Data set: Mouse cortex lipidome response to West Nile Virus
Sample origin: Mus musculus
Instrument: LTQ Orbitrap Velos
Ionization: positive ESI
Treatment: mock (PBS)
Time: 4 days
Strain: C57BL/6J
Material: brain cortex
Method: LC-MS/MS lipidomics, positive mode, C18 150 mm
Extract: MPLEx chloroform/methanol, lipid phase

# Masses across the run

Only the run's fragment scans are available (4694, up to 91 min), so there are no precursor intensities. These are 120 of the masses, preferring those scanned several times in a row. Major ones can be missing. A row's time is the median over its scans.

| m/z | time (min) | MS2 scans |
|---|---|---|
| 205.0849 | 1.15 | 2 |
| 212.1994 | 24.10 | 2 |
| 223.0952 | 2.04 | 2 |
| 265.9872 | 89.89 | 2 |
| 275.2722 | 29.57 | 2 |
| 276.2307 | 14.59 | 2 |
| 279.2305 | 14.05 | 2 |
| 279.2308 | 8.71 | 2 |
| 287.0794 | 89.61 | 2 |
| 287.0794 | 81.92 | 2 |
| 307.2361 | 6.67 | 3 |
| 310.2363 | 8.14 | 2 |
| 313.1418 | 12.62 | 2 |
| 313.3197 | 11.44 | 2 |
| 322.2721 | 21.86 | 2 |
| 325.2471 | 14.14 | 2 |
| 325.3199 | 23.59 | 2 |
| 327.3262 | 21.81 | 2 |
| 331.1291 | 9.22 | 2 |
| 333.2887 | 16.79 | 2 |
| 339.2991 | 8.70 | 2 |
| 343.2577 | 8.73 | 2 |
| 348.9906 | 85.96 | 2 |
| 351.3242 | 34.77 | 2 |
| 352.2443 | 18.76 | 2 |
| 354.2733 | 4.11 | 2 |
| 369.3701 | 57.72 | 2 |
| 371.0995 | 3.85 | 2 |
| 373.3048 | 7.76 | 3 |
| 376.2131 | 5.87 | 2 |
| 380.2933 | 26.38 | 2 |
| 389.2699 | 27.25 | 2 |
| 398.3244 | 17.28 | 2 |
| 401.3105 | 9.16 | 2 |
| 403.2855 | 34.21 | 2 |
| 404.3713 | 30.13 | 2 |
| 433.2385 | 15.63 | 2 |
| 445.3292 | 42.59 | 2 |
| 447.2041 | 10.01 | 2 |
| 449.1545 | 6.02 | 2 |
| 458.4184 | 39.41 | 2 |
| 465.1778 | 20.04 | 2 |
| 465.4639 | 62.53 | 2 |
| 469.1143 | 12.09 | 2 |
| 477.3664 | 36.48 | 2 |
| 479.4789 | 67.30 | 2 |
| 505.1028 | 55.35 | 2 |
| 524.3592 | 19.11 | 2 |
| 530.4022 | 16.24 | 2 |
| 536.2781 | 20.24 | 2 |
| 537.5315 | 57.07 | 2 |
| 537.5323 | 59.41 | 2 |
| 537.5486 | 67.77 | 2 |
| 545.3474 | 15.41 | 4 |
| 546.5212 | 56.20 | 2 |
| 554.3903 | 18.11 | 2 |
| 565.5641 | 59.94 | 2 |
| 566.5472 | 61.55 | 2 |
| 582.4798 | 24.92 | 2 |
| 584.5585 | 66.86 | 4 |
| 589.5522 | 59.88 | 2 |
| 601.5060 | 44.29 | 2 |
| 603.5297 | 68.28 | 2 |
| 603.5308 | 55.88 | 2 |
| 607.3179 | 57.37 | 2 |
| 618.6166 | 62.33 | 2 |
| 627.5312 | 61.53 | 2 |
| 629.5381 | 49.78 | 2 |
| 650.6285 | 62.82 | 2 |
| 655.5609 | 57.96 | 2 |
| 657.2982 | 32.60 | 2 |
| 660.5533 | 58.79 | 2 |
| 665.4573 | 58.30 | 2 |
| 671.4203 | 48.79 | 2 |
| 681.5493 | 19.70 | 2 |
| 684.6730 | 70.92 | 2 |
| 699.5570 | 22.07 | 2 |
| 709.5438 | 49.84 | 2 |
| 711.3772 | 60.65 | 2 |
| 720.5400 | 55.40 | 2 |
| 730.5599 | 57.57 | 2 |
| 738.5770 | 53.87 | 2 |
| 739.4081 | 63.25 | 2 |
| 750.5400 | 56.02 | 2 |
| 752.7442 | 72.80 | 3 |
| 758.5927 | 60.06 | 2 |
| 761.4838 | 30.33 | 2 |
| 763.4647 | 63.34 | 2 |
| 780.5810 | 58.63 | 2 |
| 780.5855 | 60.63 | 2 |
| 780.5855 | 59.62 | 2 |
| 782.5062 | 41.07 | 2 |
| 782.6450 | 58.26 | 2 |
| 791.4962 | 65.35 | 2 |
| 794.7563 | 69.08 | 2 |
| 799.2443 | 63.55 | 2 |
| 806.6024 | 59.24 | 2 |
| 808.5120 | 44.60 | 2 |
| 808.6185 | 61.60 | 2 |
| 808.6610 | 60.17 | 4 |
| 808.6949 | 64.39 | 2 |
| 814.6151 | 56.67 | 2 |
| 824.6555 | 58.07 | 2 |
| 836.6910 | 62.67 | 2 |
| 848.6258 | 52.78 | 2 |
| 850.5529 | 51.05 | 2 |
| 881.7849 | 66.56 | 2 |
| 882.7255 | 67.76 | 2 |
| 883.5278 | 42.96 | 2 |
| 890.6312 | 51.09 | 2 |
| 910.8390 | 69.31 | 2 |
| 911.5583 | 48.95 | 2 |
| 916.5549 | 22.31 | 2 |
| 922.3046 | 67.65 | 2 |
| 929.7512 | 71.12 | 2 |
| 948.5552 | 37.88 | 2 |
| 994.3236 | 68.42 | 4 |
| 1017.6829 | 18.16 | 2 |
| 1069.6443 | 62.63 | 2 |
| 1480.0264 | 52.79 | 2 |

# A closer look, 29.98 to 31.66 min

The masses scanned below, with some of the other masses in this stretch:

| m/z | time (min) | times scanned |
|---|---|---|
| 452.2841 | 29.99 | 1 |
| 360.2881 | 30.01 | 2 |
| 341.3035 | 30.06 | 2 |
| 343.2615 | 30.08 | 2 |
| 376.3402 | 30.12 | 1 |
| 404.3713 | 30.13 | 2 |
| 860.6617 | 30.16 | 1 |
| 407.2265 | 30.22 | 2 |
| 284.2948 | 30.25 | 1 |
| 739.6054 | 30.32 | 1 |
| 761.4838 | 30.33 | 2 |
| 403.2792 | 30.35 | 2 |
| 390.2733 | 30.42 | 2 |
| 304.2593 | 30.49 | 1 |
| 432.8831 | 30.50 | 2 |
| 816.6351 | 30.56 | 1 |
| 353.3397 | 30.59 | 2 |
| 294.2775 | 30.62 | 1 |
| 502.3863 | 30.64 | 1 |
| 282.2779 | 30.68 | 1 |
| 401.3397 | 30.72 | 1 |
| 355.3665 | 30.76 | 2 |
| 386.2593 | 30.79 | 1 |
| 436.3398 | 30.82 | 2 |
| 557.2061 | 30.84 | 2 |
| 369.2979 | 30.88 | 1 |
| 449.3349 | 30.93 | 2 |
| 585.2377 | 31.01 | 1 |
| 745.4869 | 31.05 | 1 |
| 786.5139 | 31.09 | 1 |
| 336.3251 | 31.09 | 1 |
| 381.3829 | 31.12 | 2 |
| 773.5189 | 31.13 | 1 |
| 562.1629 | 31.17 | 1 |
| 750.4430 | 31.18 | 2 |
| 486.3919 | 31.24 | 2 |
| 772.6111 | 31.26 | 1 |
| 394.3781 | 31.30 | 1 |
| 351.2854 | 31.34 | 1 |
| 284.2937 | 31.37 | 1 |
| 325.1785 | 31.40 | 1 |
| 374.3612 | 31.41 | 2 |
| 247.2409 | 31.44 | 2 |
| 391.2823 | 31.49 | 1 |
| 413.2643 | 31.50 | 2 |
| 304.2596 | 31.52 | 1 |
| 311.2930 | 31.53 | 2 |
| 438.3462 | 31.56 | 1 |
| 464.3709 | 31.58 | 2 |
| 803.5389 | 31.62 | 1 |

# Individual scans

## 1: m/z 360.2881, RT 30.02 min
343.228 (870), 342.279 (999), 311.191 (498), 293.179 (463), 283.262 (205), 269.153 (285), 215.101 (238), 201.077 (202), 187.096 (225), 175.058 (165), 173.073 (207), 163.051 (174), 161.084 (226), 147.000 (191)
Best ion formula, uncertain: C23H38NO2+. Some main peaks are unassigned, so the spectrum may be mixed.

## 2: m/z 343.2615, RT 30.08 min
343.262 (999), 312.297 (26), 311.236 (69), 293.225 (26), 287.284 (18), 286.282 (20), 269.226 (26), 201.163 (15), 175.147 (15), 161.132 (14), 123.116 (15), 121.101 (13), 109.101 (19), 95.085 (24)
A weak lead: FA 22:6 methyl ester, C23H34O2, [M+H]+.
Assigned peaks:
343.262 = C23H35O2+ (precursor)
311.236 = C22H31O+ (CH4O lost)
293.225 = C22H29+
269.226 = C20H29+ (C3H6O2 lost)
201.163 = C15H21+
175.147 = C13H19+
161.132 = C12H17+
123.116 = C9H15+
121.101 = C9H13+
109.101 = C8H13+
95.085 = C7H11+

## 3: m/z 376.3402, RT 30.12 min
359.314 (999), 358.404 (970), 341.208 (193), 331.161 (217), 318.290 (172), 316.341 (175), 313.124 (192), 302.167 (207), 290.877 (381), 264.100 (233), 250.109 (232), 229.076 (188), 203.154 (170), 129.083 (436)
Best ion formula, uncertain: C21H46NO4+.

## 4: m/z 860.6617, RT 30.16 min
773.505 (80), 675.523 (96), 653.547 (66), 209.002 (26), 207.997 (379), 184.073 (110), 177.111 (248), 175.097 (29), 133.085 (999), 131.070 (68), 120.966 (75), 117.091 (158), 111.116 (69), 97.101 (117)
Tentatively CCCCCCCCCCCCCCCCCCOCCOCCOCCOCCOCCOCCOCCOCCOCCOCCOCCOCCOCCO or a related isomer (C44H90O14, [M+NH4]+). Likely class: Organooxygen compounds.
Assigned peaks:
177.111 = C8H17O4+
133.085 = C6H13O3+
131.070 = C6H11O3+
117.091 = C6H13O2+
111.116 = C8H15+
97.101 = C7H13+

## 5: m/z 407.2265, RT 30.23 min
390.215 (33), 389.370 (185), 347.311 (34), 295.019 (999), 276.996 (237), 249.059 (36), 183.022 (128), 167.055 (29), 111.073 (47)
Composition C20H39O4S2+; not identified further. This scan alone may not settle the call. Some main peaks are unassigned, so the spectrum may be mixed.

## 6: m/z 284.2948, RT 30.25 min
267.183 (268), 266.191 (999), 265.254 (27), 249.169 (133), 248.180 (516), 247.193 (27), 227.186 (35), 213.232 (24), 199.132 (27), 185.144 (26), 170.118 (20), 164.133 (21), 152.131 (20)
Best ion formula, uncertain: C18H38NO+. This scan alone may not settle the call. Some main peaks are unassigned, so the spectrum may be mixed.

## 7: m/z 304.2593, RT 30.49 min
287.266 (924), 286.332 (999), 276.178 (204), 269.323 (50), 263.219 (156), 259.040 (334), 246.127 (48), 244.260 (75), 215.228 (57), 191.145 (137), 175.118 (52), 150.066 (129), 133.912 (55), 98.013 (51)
Composition C18H35NNaO+; not identified further. This ion alone may not settle the call. Some main peaks are unassigned, so the spectrum may be mixed.

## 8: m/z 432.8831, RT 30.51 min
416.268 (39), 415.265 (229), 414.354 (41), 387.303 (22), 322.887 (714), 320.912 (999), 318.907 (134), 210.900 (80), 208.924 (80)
Likely inorganic or metal-containing ion.

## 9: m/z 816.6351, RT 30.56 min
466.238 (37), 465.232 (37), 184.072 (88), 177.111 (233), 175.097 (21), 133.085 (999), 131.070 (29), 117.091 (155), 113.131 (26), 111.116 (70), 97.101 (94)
Ion C42H90NO13+, likely [M+NH4]+ of C42H86O13; structure open. Likely class: Organooxygen compounds.
Structure candidates for C42H86O13 [M+NH4]+, most likely first:
CCCCCCCCCCCCCCCCCCOCCOCCOCCOCCOCCOCCOCCOCCOCCOCCOCCOCCO: 49%
not listed: 51%
Assigned peaks:
177.111 = C8H17O4+
133.085 = C6H13O3+
117.091 = C6H13O2+
111.116 = C8H15+
97.101 = C7H13+

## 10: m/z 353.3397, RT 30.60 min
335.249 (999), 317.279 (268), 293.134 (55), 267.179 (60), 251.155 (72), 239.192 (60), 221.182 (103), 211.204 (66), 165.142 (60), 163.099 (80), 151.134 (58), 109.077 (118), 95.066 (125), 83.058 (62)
Composition C23H45O2+; not identified further. This scan alone may not settle the call.

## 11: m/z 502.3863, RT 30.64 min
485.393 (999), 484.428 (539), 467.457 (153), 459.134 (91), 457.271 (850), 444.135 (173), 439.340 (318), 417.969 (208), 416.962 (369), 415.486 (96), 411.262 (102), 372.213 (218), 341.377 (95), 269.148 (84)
Best ion formula, uncertain: C31H52NO4+. Some main peaks are unassigned, so the spectrum may be mixed.

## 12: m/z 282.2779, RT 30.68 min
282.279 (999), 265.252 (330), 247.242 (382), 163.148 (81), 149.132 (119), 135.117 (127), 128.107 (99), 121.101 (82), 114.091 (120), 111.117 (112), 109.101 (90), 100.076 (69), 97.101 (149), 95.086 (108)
A weak lead: FA 18:1 amide, C18H35NO, [M+H]+.
Assigned peaks:
282.279 = C18H36NO+ (precursor)
265.252 = C18H33O+ (NH3 lost)
247.242 = C18H31+ (H2O + NH3 lost)
149.132 = C11H17+
135.117 = C10H15+
128.107 = C7H14NO+
121.101 = C9H13+
114.091 = C6H12NO+
111.117 = C8H15+
109.101 = C8H13+
100.076 = C5H10NO+
97.101 = C7H13+
95.086 = C7H11+

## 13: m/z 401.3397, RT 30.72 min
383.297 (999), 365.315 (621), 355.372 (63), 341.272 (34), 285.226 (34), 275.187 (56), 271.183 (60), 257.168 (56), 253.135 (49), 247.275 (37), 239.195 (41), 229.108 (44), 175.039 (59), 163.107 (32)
Composition C27H45O2+; not identified further. This scan alone may not settle the call. Some main peaks are unassigned, so the spectrum may be mixed.

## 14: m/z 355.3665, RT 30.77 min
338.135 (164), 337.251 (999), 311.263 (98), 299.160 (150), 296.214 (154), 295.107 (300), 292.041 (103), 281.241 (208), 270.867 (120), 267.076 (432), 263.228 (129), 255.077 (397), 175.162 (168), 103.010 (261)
Likely siloxane background ion. This scan alone may not settle the call.

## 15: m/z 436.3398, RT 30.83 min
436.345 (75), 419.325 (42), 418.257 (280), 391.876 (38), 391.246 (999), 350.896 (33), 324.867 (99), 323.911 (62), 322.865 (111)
Best ion formula, uncertain: C26H46NO4+. This scan alone may not settle the call. Some main peaks are unassigned, so the spectrum may be mixed.

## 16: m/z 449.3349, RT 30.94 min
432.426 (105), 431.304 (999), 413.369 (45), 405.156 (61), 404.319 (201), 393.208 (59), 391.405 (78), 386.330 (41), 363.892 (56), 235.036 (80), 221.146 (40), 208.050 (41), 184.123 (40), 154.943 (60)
Best ion formula, uncertain: C26H45N2O4+. This scan alone may not settle the call.

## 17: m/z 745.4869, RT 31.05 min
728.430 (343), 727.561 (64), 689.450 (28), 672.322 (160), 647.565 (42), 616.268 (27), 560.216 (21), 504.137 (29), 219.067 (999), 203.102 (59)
Ion C44H65N4O6+, likely [M+NH4]+ of C44H61N3O6; structure open. This ion alone may not settle the call.
Assigned peaks:
219.067 = C13H7N4+
203.102 = C8H15N2O4+

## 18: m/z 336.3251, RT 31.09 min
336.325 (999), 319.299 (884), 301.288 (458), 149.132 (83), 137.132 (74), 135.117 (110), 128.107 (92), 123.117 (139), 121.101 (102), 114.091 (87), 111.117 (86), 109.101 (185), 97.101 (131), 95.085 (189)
Composition C22H42NO+; not identified further.
Assigned peaks:
336.325 = C22H42NO+ (precursor)
319.299 = C22H39O+ (NH3 lost)
301.288 = C22H37+ (H2O + NH3 lost)
149.132 = C11H17+
137.132 = C10H17+
135.117 = C10H15+
128.107 = C7H14NO+
123.117 = C9H15+
121.101 = C9H13+
114.091 = C6H12NO+
111.117 = C8H15+
109.101 = C8H13+
97.101 = C7H13+
95.085 = C7H11+

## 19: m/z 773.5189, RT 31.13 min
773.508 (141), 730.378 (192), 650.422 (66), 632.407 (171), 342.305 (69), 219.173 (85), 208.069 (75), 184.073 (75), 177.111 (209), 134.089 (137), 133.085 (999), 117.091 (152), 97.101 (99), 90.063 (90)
Small ions: 133.085 C6H13O3+, 117.091 C6H13O2+, 97.101 C7H13+. Possible markers: 133.085 (polyethylene glycol unit).

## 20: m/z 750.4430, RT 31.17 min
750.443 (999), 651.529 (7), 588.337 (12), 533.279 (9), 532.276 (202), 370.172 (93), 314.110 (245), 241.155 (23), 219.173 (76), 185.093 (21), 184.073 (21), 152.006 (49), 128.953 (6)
Ion C44H61N3NaO6+, likely [M+Na]+ of C44H61N3O6; structure open.
Structure candidates for C44H61N3O6 [M+Na]+, most likely first:
CC(C)(C)c1cc(Cn2c(=O)n(Cc3cc(C(C)(C)C)c(O)c(C(C)(C)C)c3)c(=O)n(Cc3cc(C(C)(C)C)c(O)c(C(C)(C)C)c3)c2=O)ccc1O: 24%
CCCCc1cc(O)ccc1Cn1c(=O)n(Cc2cc(CCCC)c(O)c(CCCC)c2)c(=O)n(Cc2cc(CCCC)c(O)c(CCCC)c2)c1=O: 3%
not listed: 73%
Assigned peaks:
750.443 = C44H61N3NaO6+ (precursor)
588.337 = C33H47N3NaO5+
532.276 = C29H39N3NaO5+
370.172 = C18H25N3NaO4+
314.110 = C14H17N3NaO4+
241.155 = C15H22NaO+
219.173 = C15H23O+
185.093 = C11H14NaO+
152.006 = C3H3N3NaO3+

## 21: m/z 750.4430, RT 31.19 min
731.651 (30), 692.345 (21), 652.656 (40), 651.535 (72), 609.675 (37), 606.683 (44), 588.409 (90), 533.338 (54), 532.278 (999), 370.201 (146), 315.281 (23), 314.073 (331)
Ion C44H61N3NaO6+, likely [M+Na]+ of C44H61N3O6; structure open. This scan alone may not settle the call.
Structure candidates for C44H61N3O6 [M+Na]+, most likely first:
CC(C)(C)c1cc(Cn2c(=O)n(Cc3cc(C(C)(C)C)c(O)c(C(C)(C)C)c3)c(=O)n(Cc3cc(C(C)(C)C)c(O)c(C(C)(C)C)c3)c2=O)ccc1O: 17%
not listed: 83%
Assigned peaks:
370.201 = C22H28NO4+
314.073 = C13H13N3NaO5+

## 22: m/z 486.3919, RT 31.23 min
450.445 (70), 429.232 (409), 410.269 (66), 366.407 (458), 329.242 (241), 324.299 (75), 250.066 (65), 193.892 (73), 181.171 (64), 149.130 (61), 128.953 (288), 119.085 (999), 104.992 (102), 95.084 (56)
Best ion formula, uncertain: C31H52NO3+. This scan alone may not settle the call.

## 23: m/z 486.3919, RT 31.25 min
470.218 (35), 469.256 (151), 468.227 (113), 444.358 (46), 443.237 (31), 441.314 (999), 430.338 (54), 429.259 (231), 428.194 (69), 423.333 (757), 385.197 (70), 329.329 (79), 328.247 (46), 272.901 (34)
Best ion formula, uncertain: C31H52NO3+. This scan alone may not settle the call. Some main peaks are unassigned, so the spectrum may be mixed.

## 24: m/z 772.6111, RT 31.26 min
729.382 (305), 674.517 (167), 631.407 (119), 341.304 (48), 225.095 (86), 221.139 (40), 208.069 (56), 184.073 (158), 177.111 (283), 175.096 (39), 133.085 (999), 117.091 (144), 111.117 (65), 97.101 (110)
Tentatively CCCCCCCCCCCCCCCCCCOCCOCCOCCOCCOCCOCCOCCOCCOCCOCCOCCO or a related isomer (C40H82O12, [M+NH4]+). Likely class: Organooxygen compounds.
Assigned peaks:
674.517 = C37H72NO9+
341.304 = C21H41O3+
177.111 = C8H17O4+
133.085 = C6H13O3+
117.091 = C6H13O2+
111.117 = C8H15+
97.101 = C7H13+

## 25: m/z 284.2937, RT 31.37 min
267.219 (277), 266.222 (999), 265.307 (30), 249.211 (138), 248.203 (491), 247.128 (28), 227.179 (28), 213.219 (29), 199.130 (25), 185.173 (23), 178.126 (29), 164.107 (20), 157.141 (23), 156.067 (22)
Best ion formula, uncertain: C18H38NO+. Some main peaks are unassigned, so the spectrum may be mixed.

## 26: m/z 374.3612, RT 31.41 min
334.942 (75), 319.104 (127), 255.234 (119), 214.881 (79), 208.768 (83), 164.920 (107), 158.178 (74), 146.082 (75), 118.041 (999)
Candidate ion formulas, none certain: C22H48NO3+ 0.13.

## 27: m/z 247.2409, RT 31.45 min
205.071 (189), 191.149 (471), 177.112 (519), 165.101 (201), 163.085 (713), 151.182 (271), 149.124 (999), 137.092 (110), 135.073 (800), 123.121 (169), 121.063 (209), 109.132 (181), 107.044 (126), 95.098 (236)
Composition C18H31+; not identified further. This scan alone may not settle the call. Some main peaks are unassigned, so the spectrum may be mixed.

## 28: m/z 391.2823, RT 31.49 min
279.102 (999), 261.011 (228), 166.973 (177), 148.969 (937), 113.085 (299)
Best ion formula, uncertain: C24H39O4+. This scan alone may not settle the call. Some main peaks are unassigned, so the spectrum may be mixed.

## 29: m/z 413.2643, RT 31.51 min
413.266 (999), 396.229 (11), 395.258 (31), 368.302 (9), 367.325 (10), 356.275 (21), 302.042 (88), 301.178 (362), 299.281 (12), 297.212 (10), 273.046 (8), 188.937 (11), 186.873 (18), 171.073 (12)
Best ion formula, uncertain: C24H38NaO4+.
Assigned peaks:
413.266 = C24H38NaO4+ (precursor)
301.178 = C19H25O3+

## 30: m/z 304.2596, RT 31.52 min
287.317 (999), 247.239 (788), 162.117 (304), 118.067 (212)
Best ion formula, uncertain: C18H35NNaO+.

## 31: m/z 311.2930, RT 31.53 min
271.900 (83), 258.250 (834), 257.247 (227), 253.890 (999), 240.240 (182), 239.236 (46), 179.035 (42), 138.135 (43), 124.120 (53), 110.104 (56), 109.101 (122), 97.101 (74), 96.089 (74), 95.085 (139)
Best ion formula, uncertain: C20H39O2+. Possibly formed in the source. Some main peaks are unassigned, so the spectrum may be mixed.

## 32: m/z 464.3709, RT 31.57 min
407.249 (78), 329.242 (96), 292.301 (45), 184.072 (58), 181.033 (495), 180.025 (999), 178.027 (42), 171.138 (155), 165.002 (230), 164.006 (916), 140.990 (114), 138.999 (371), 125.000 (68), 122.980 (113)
Best ion formula, uncertain: C28H50NO4+. This scan alone may not settle the call. Some main peaks are unassigned, so the spectrum may be mixed.

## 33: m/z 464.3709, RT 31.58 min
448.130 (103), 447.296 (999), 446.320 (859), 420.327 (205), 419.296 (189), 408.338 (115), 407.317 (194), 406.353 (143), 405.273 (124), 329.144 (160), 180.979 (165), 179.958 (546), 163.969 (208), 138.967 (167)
Best ion formula, uncertain: C28H50NO4+. This scan alone may not settle the call. Some main peaks are unassigned, so the spectrum may be mixed.

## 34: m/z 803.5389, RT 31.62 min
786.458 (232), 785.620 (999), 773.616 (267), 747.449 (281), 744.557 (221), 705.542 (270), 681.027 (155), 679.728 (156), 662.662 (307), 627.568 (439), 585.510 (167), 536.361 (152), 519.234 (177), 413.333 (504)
Best ion formula, uncertain: C48H76NaO8+. This scan alone may not settle the call.

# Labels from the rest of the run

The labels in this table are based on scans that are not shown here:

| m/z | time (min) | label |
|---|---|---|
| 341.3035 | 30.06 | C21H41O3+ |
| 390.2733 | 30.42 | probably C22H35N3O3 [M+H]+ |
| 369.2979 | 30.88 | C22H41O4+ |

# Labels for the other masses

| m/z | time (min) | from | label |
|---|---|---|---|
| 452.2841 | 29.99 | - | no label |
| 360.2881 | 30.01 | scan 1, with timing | probably [M+NH4]+ of the molecule that gives 343.2615 (tentatively FA 22:6 methyl ester) |
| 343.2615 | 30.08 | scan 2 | tentatively FA 22:6 methyl ester, C23H34O2 [M+H]+ |
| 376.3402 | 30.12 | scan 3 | tentatively C21H46NO4+ |
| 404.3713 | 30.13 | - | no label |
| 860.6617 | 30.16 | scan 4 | tentatively CCCCCCCCCCCCCCCCCCOCCOCCOCCOCCOCCOCCOCCOCCOCCOCCOCCOCCOCCO or an isomer, C44H90O14 [M+NH4]+, usually a lab contaminant |
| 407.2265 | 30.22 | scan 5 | probably C20H39O4S2+ (the spectrum may be mixed) |
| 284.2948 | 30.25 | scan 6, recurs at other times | tentatively C18H38NO+ (the spectrum may be mixed) (perhaps background, or a peak's tail) |
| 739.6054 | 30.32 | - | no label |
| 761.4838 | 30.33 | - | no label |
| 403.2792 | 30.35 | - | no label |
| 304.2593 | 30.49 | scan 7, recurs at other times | probably C18H35NNaO+ (the spectrum may be mixed) (perhaps background, or a peak's tail) |
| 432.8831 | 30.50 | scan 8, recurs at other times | probably an inorganic or metal-containing ion (perhaps background, or a peak's tail) |
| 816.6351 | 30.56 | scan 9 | probably C42H86O13 [M+NH4]+ |
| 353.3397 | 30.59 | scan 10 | probably C23H45O2+ |
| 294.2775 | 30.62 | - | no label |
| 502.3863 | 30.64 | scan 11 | tentatively C31H52NO4+ (the spectrum may be mixed) |
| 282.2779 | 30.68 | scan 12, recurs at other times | tentatively FA 18:1 amide, C18H35NO [M+H]+, usually a lab contaminant (perhaps background, or a peak's tail) |
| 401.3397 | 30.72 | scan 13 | probably C27H45O2+ (the spectrum may be mixed) |
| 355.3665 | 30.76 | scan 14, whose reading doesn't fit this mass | no label |
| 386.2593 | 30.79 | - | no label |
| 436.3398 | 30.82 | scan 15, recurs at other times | tentatively C26H46NO4+ (the spectrum may be mixed) (perhaps background, or a peak's tail) |
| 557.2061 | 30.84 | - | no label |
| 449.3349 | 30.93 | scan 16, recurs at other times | tentatively C26H45N2O4+ (perhaps background, or a peak's tail) |
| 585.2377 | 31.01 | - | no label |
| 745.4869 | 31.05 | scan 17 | probably C44H61N3O6 [M+NH4]+ |
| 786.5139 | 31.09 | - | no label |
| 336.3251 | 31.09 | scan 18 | C22H42NO+ |
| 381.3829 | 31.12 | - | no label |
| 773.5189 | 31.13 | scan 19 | no label |
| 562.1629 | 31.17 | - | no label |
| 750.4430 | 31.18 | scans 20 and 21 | probably C44H61N3O6 [M+Na]+ |
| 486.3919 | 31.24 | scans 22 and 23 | tentatively C31H52NO3+ |
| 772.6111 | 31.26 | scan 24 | tentatively CCCCCCCCCCCCCCCCCCOCCOCCOCCOCCOCCOCCOCCOCCOCCOCCOCCO or an isomer, C40H82O12 [M+NH4]+, usually a lab contaminant |
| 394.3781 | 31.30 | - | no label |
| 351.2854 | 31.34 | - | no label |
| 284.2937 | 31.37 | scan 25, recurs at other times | tentatively C18H38NO+ (the spectrum may be mixed) (perhaps background, or a peak's tail) |
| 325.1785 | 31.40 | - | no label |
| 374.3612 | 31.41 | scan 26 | no label |
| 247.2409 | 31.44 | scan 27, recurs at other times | probably C18H31+ (the spectrum may be mixed) (perhaps background, or a peak's tail) |
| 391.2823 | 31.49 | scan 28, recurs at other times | tentatively C24H39O4+ (the spectrum may be mixed) (perhaps background, or a peak's tail) |
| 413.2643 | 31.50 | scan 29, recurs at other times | tentatively C24H38NaO4+ (perhaps background, or a peak's tail) |
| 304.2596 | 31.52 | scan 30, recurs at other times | tentatively C18H35NNaO+ (perhaps background, or a peak's tail) |
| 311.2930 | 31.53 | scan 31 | tentatively C20H39O2+ (the spectrum may be mixed) |
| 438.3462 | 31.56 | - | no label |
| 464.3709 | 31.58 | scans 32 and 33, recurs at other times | tentatively C28H50NO4+ (the spectrum may be mixed) (perhaps background, or a peak's tail) |
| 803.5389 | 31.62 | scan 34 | tentatively C48H76NaO8+ |

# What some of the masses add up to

- At 30.08 min, 2 masses probably come from one molecule, tentatively FA 22:6 methyl ester (C23H34O2): 343.2615 [M+H]+ and 360.2881 [M+NH4]+.